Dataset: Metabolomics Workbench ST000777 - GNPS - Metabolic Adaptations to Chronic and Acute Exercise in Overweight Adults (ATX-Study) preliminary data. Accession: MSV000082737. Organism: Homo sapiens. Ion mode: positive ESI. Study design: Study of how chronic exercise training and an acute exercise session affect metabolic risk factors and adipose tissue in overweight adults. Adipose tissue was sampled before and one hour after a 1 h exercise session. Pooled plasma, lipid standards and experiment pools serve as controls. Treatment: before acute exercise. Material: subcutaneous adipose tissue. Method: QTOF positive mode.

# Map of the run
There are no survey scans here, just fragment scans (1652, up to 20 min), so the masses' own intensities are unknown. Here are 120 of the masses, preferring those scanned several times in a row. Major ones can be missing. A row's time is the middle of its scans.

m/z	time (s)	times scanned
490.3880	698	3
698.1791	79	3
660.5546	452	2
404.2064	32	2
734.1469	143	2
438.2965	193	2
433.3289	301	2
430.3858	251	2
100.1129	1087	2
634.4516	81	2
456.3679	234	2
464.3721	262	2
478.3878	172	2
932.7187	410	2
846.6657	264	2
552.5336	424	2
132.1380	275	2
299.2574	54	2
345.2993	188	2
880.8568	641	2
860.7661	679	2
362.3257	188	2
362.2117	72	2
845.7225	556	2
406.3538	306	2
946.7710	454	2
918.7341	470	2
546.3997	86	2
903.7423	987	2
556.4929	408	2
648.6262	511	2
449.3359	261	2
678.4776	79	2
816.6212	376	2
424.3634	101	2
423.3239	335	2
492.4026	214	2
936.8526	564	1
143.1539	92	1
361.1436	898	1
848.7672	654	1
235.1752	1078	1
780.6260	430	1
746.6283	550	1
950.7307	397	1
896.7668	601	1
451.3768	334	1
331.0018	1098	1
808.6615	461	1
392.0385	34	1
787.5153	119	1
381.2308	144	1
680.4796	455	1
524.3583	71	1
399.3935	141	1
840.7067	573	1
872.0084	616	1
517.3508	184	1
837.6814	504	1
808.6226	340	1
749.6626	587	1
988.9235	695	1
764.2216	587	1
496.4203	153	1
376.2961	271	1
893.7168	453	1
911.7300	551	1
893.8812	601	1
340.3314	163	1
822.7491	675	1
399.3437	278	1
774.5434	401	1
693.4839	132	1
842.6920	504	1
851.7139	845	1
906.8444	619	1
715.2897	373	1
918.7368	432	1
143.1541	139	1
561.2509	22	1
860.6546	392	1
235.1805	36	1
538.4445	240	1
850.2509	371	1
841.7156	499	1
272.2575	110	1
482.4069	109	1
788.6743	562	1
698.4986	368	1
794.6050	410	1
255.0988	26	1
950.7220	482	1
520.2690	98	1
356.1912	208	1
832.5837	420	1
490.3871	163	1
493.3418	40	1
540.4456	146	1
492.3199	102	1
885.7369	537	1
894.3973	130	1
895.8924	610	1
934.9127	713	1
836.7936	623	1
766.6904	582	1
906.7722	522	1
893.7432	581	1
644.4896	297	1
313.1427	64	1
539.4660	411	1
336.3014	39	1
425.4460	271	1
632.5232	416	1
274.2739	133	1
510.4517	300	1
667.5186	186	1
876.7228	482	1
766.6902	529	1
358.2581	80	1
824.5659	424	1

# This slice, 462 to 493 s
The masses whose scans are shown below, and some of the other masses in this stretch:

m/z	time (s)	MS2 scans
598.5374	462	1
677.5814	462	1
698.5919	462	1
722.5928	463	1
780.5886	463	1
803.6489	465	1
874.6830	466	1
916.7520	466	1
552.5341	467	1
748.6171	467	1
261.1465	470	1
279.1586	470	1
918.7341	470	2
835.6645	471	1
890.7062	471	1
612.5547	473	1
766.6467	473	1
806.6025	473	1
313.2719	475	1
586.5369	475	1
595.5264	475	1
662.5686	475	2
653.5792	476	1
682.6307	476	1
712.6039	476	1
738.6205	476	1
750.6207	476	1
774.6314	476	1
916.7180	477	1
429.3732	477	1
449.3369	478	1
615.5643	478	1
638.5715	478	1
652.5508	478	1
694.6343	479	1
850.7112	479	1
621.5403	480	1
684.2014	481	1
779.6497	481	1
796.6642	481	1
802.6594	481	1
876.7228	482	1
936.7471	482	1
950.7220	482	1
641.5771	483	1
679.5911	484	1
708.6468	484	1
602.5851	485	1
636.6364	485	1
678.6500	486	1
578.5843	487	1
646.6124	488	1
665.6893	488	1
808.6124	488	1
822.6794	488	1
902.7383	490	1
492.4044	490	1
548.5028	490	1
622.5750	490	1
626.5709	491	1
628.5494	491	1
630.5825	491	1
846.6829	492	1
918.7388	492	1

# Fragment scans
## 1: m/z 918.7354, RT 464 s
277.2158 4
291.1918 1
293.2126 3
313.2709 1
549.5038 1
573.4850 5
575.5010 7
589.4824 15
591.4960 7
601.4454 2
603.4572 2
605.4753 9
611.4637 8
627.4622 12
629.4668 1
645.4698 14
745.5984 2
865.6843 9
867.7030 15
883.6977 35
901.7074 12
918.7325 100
Tentative composition C55H100NO9+.
Annotated peaks:
  277.2158 C18H29O2+
  293.2126 C18H29O3+
  573.4850 C37H65O4+
  575.5010 C37H67O4+
  589.4824 C37H65O5+
  591.4960 C37H67O5+
  601.4454 C37H61O6+
  605.4753 C37H65O6+
  645.4698 C39H65O7+
  745.5984 C46H81O7+
  883.6977 C55H95O8+
  901.7074 C55H97O9+
  918.7325 C55H100NO9+ (precursor)

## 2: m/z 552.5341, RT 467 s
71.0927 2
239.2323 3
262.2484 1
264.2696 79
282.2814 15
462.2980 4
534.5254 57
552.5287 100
Cer 18:1;O2/17:0, C35H69NO3, [M+H]+; ceramide by its class-specific fragments.
Annotated peaks:
  264.2696 C18H34N+
  534.5254 C35H68NO2+
  552.5287 C35H70NO3+ (precursor)

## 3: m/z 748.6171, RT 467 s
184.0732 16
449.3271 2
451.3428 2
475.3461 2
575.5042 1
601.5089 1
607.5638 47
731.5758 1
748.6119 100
Ranked ion formulas (unconfirmed): C49H82NO4+ 0.10.

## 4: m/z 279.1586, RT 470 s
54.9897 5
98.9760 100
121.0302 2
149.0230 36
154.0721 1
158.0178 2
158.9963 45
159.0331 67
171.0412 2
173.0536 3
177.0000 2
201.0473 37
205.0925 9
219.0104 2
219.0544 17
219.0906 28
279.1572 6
Likely calcium adduct ion: CaC10H27N2O4+.

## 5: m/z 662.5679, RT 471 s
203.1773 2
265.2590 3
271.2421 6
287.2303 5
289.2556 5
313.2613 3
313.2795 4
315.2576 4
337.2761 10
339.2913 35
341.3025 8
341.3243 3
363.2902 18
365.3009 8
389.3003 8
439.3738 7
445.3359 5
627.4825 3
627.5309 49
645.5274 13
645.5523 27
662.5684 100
The ion is C41H76NO5+. Class: Glycerolipids. A better scan would help confirm this.
Annotated peaks:
  271.2421 C20H31+
  337.2761 C24H35N+•
  363.2902 C23H39O3+
  627.5309 C41H71O4+
  662.5684 C41H76NO5+ (precursor)

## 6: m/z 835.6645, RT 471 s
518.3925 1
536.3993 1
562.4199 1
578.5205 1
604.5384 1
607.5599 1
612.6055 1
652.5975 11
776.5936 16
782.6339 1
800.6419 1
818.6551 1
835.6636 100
Likely formula C47H93N2O6P ([M+Na]+, ion C47H93N2NaO6P+).
Annotated peaks:
  776.5936 C44H84NNaO6P+
  835.6636 C47H93N2NaO6P+ (precursor)

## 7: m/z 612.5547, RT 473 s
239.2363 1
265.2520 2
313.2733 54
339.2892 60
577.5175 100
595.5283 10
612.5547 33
The fragments point to diacylglycerol: DG 16:0_18:1, C37H70O5, [M+NH4]+. Chain lengths come from the fragments; sn-positions and double-bond positions are open.
Annotated peaks:
  313.2733 C19H37O3+
  339.2892 C21H39O3+
  577.5175 C37H69O4+
  595.5283 C37H71O5+
  612.5547 C37H74NO5+ (precursor)

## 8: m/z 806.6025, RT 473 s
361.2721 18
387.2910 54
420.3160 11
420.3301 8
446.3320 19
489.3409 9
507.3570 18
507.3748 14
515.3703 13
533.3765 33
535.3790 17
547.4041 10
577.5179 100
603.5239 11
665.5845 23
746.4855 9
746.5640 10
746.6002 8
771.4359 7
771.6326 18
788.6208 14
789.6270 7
Tentative composition C47H85NO7P+. Class: Glycerophospholipids.
Annotated peaks:
  361.2721 C23H37O3+
  387.2910 C25H39O3+
  507.3570 C30H52O4P+
  533.3765 C32H54O4P+
  577.5179 C37H69O4+

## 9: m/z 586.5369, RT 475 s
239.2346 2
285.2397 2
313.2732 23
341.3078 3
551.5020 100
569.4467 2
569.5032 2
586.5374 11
Lipid: DG 16:0_16:0 (C35H68O5, [M+NH4]+).
Annotated peaks:
  313.2732 C19H37O3+
  551.5020 C35H67O4+
  586.5374 C35H72NO5+ (precursor)

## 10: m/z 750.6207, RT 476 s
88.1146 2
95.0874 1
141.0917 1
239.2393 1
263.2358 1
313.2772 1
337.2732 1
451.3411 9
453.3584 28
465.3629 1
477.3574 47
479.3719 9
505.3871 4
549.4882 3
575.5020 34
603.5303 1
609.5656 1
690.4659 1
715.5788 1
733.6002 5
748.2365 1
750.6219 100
Tentative composition C45H84NO7+.
Annotated peaks:
  451.3411 C27H47O5+
  453.3584 C27H49O5+
  477.3574 C29H49O5+
  479.3719 C29H51O5+
  505.3871 C31H53O5+
  549.4882 C35H65O4+
  575.5020 C37H67O4+
  733.6002 C45H81O7+
  750.6219 C45H84NO7+ (precursor)

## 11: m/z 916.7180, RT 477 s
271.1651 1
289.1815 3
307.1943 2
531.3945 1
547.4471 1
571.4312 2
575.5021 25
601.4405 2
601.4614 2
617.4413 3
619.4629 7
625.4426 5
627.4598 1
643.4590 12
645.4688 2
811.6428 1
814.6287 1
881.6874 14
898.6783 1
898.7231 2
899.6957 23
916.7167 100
Tentative composition C55H98NO9+.
Annotated peaks:
  289.1815 C18H25O3+
  575.5021 C37H67O4+
  617.4413 C37H61O7+
  627.4598 C39H63O6+
  643.4590 C39H63O7+
  645.4688 C39H65O7+
  811.6428 C51H87O7+
  881.6874 C55H93O8+
  899.6957 C55H95O9+
  916.7167 C55H98NO9+ (precursor)

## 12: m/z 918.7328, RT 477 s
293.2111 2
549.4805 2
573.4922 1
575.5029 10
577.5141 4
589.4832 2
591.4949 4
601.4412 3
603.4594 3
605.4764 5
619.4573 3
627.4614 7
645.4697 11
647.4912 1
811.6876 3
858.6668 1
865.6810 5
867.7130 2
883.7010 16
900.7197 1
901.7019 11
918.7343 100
Tentative composition C55H100NO9+.
Annotated peaks:
  293.2111 C18H29O3+
  575.5029 C37H67O4+
  589.4832 C37H65O5+
  591.4949 C37H67O5+
  603.4594 C37H63O6+
  605.4764 C37H65O6+
  619.4573 C37H63O7+
  645.4697 C39H65O7+
  647.4912 C39H67O7+
  883.7010 C55H95O8+
  918.7343 C55H100NO9+ (precursor)

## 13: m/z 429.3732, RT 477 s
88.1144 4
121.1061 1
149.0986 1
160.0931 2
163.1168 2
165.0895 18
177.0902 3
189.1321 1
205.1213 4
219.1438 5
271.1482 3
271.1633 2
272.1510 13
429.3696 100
Tentative composition C29H49O2+. This spectrum alone may not be enough to confirm it.

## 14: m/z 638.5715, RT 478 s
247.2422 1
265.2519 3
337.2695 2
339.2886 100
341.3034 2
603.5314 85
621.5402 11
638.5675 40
Level 3: DG 18:1_18:1 | C39H72O5 | [M+NH4]+.
Annotated peaks:
  339.2886 C21H39O3+
  603.5314 C39H71O4+
  638.5675 C39H76NO5+ (precursor)

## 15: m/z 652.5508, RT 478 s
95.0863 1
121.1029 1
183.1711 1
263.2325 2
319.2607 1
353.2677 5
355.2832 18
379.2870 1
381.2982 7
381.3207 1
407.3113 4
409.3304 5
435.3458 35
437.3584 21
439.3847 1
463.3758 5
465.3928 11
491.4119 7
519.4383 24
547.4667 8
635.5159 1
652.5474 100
[M+NH4]+ of TG 36:2, C39H70O6 (rule-based lipid annotation).
Annotated peaks:
  353.2677 C21H37O4+
  355.2832 C21H39O4+
  381.2982 C23H41O4+
  409.3304 C25H45O4+
  435.3458 C27H47O4+
  463.3758 C29H51O4+
  465.3928 C29H53O4+
  491.4119 C31H55O4+
  519.4383 C33H59O4+
  652.5474 C39H74NO6+ (precursor)

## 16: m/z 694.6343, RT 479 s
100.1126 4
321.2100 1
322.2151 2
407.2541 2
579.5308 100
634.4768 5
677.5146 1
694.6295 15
Tentative composition C43H84NO5+.
Annotated peaks:
  100.1126 C6H14N+
  579.5308 C37H71O4+
  694.6295 C43H84NO5+ (precursor)

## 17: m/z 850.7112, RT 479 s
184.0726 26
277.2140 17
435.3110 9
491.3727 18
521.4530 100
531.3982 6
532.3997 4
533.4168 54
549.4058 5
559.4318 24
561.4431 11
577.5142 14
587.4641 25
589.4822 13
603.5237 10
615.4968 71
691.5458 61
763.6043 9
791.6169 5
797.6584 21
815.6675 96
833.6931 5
Tentative composition C51H96NO8+.

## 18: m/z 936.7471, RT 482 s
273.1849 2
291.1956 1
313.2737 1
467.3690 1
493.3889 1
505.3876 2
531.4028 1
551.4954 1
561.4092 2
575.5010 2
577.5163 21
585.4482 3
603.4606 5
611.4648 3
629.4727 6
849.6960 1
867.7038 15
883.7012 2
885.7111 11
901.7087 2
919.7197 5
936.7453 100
Tentative composition C55H102NO10+. This ion alone may not settle the call.

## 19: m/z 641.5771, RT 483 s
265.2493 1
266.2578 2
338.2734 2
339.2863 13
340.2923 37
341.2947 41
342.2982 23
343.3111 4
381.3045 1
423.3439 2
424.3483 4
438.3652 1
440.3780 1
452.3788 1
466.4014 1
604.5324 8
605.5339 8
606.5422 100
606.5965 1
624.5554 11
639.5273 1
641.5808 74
Mass differences fit NH3 to 624.5554, H2O + NH3 to 606.5422.

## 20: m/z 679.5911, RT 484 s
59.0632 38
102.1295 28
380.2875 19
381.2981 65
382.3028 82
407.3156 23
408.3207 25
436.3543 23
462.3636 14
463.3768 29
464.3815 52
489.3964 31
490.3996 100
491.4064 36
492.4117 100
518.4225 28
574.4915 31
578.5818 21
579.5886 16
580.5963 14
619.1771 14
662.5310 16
Tentative composition C41H79N2O5+. This ion alone may not settle the call.

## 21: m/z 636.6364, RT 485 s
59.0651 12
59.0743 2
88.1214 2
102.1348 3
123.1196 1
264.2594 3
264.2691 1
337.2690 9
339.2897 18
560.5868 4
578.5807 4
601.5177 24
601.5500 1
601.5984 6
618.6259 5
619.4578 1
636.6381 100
Mass differences fit H2O to 618.6259, H2O + NH3 to 601.5984.

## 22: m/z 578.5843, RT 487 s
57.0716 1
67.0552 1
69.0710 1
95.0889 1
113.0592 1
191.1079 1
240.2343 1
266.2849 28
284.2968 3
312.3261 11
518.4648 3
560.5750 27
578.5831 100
The ion is C38H76NO2+.
Annotated peaks:
  266.2849 C18H36N+
  312.3261 C20H42NO+
  560.5750 C38H74NO+
  578.5831 C38H76NO2+ (precursor)

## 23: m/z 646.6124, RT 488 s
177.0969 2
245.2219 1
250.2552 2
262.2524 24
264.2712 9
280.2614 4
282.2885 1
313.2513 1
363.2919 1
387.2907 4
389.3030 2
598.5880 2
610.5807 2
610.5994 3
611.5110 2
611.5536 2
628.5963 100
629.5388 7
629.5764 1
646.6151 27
Tentative composition C42H80NO3+. A better scan would help confirm this.

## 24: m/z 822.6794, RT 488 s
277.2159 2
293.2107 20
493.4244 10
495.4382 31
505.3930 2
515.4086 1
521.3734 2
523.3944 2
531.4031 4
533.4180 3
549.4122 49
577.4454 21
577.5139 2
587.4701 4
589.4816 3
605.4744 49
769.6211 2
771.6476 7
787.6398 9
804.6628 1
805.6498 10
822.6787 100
Tentative composition C49H92NO8+.
Annotated peaks:
  277.2159 C18H29O2+
  293.2107 C18H29O3+
  493.4244 C31H57O4+
  495.4382 C31H59O4+
  533.4180 C33H57O5+
  549.4122 C33H57O6+
  577.4454 C35H61O6+
  589.4816 C37H65O5+
  605.4744 C37H65O6+
  787.6398 C49H87O7+
  805.6498 C49H89O8+
  822.6787 C49H92NO8+ (precursor)

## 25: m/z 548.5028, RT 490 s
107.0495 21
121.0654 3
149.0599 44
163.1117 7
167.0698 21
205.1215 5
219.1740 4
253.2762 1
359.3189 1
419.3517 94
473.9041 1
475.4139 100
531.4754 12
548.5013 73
The ion is C35H66NO3+. Class: Fatty Acyls.
Annotated peaks:
  107.0495 C7H7O+
  149.0599 C9H9O2+
  163.1117 C11H15O+
  167.0698 C9H11O3+
  205.1215 C13H17O2+
  219.1740 C15H23O+
  419.3517 C27H47O3+
  475.4139 C31H55O3+
  531.4754 C35H63O3+
  548.5013 C35H66NO3+ (precursor)

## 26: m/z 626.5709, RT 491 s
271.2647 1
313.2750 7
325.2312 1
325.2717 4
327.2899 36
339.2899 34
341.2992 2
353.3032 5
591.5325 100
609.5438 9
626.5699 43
[M+NH4]+ of DG 17:0_18:1, C38H72O5 (rule-based lipid annotation).
Annotated peaks:
  313.2750 C19H37O3+
  327.2899 C20H39O3+
  339.2899 C21H39O3+
  353.3032 C22H41O3+
  591.5325 C38H71O4+
  609.5438 C38H73O5+
  626.5699 C38H76NO5+ (precursor)

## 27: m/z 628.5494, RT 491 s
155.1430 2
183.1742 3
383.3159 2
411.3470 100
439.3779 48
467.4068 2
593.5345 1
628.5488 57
Level 3: TG 34:0 | C37H70O6 | [M+NH4]+. Only the total of carbons and double bonds is known.
Annotated peaks:
  411.3470 C25H47O4+
  439.3779 C27H51O4+
  628.5488 C37H74NO6+ (precursor)

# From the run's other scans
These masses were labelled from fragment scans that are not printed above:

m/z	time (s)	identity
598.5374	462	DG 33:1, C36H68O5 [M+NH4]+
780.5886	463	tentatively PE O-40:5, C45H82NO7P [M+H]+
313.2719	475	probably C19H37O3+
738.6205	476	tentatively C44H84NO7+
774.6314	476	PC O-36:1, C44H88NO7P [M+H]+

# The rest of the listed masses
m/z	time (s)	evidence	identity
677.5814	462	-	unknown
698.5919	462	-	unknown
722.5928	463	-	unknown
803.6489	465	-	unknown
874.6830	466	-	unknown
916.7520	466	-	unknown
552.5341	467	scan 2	Cer 18:1;O2/17:0, C35H69NO3 [M+H]+
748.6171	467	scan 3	unknown
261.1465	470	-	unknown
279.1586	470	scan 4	probably a calcium adduct ion
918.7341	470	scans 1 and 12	tentatively C55H100NO9+
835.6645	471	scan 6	probably C47H93N2O6P [M+Na]+
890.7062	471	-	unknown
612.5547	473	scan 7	DG 16:0_18:1, C37H70O5 [M+NH4]+
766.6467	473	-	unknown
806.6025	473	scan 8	tentatively C47H85NO7P+
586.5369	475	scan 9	DG 16:0_16:0, C35H68O5 [M+NH4]+
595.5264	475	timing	probably [M+H]+ of the molecule that gives 612.5547 (DG 16:0_18:1)
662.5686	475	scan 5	probably C41H76NO5+
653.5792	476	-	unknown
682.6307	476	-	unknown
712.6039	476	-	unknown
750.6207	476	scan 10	tentatively C45H84NO7+
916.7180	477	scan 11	tentatively C55H98NO9+
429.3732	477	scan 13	tentatively C29H49O2+
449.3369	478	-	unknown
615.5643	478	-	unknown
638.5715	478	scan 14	DG 18:1_18:1, C39H72O5 [M+NH4]+
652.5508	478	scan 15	TG 36:2, C39H70O6 [M+NH4]+
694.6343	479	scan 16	tentatively C43H84NO5+
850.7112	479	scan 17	tentatively C51H96NO8+
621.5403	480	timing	probably [M+H]+ of the molecule that gives 638.5715 (DG 18:1_18:1)
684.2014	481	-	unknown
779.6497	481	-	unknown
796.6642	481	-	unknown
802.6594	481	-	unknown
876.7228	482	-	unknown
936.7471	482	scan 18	tentatively C55H102NO10+
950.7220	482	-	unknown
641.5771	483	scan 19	unknown
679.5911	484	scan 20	tentatively C41H79N2O5+
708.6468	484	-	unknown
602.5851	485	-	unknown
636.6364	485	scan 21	unknown
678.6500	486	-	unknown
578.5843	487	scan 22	C38H76NO2+
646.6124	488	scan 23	tentatively C42H80NO3+
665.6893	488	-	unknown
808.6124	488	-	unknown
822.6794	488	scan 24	tentatively C49H92NO8+
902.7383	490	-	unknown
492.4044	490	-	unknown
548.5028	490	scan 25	C35H66NO3+
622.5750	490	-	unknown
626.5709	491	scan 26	DG 17:0_18:1, C38H72O5 [M+NH4]+
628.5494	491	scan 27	TG 34:0, C37H70O6 [M+NH4]+
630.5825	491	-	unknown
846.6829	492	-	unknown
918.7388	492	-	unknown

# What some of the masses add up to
- At 473 s, 2 masses probably come from one molecule, DG 16:0_18:1 (C37H70O5): 612.5547 [M+NH4]+ and 595.5264 [M+H]+.
- At 478 s, 2 masses probably come from one molecule, DG 18:1_18:1 (C39H72O5): 638.5715 [M+NH4]+ and 621.5403 [M+H]+.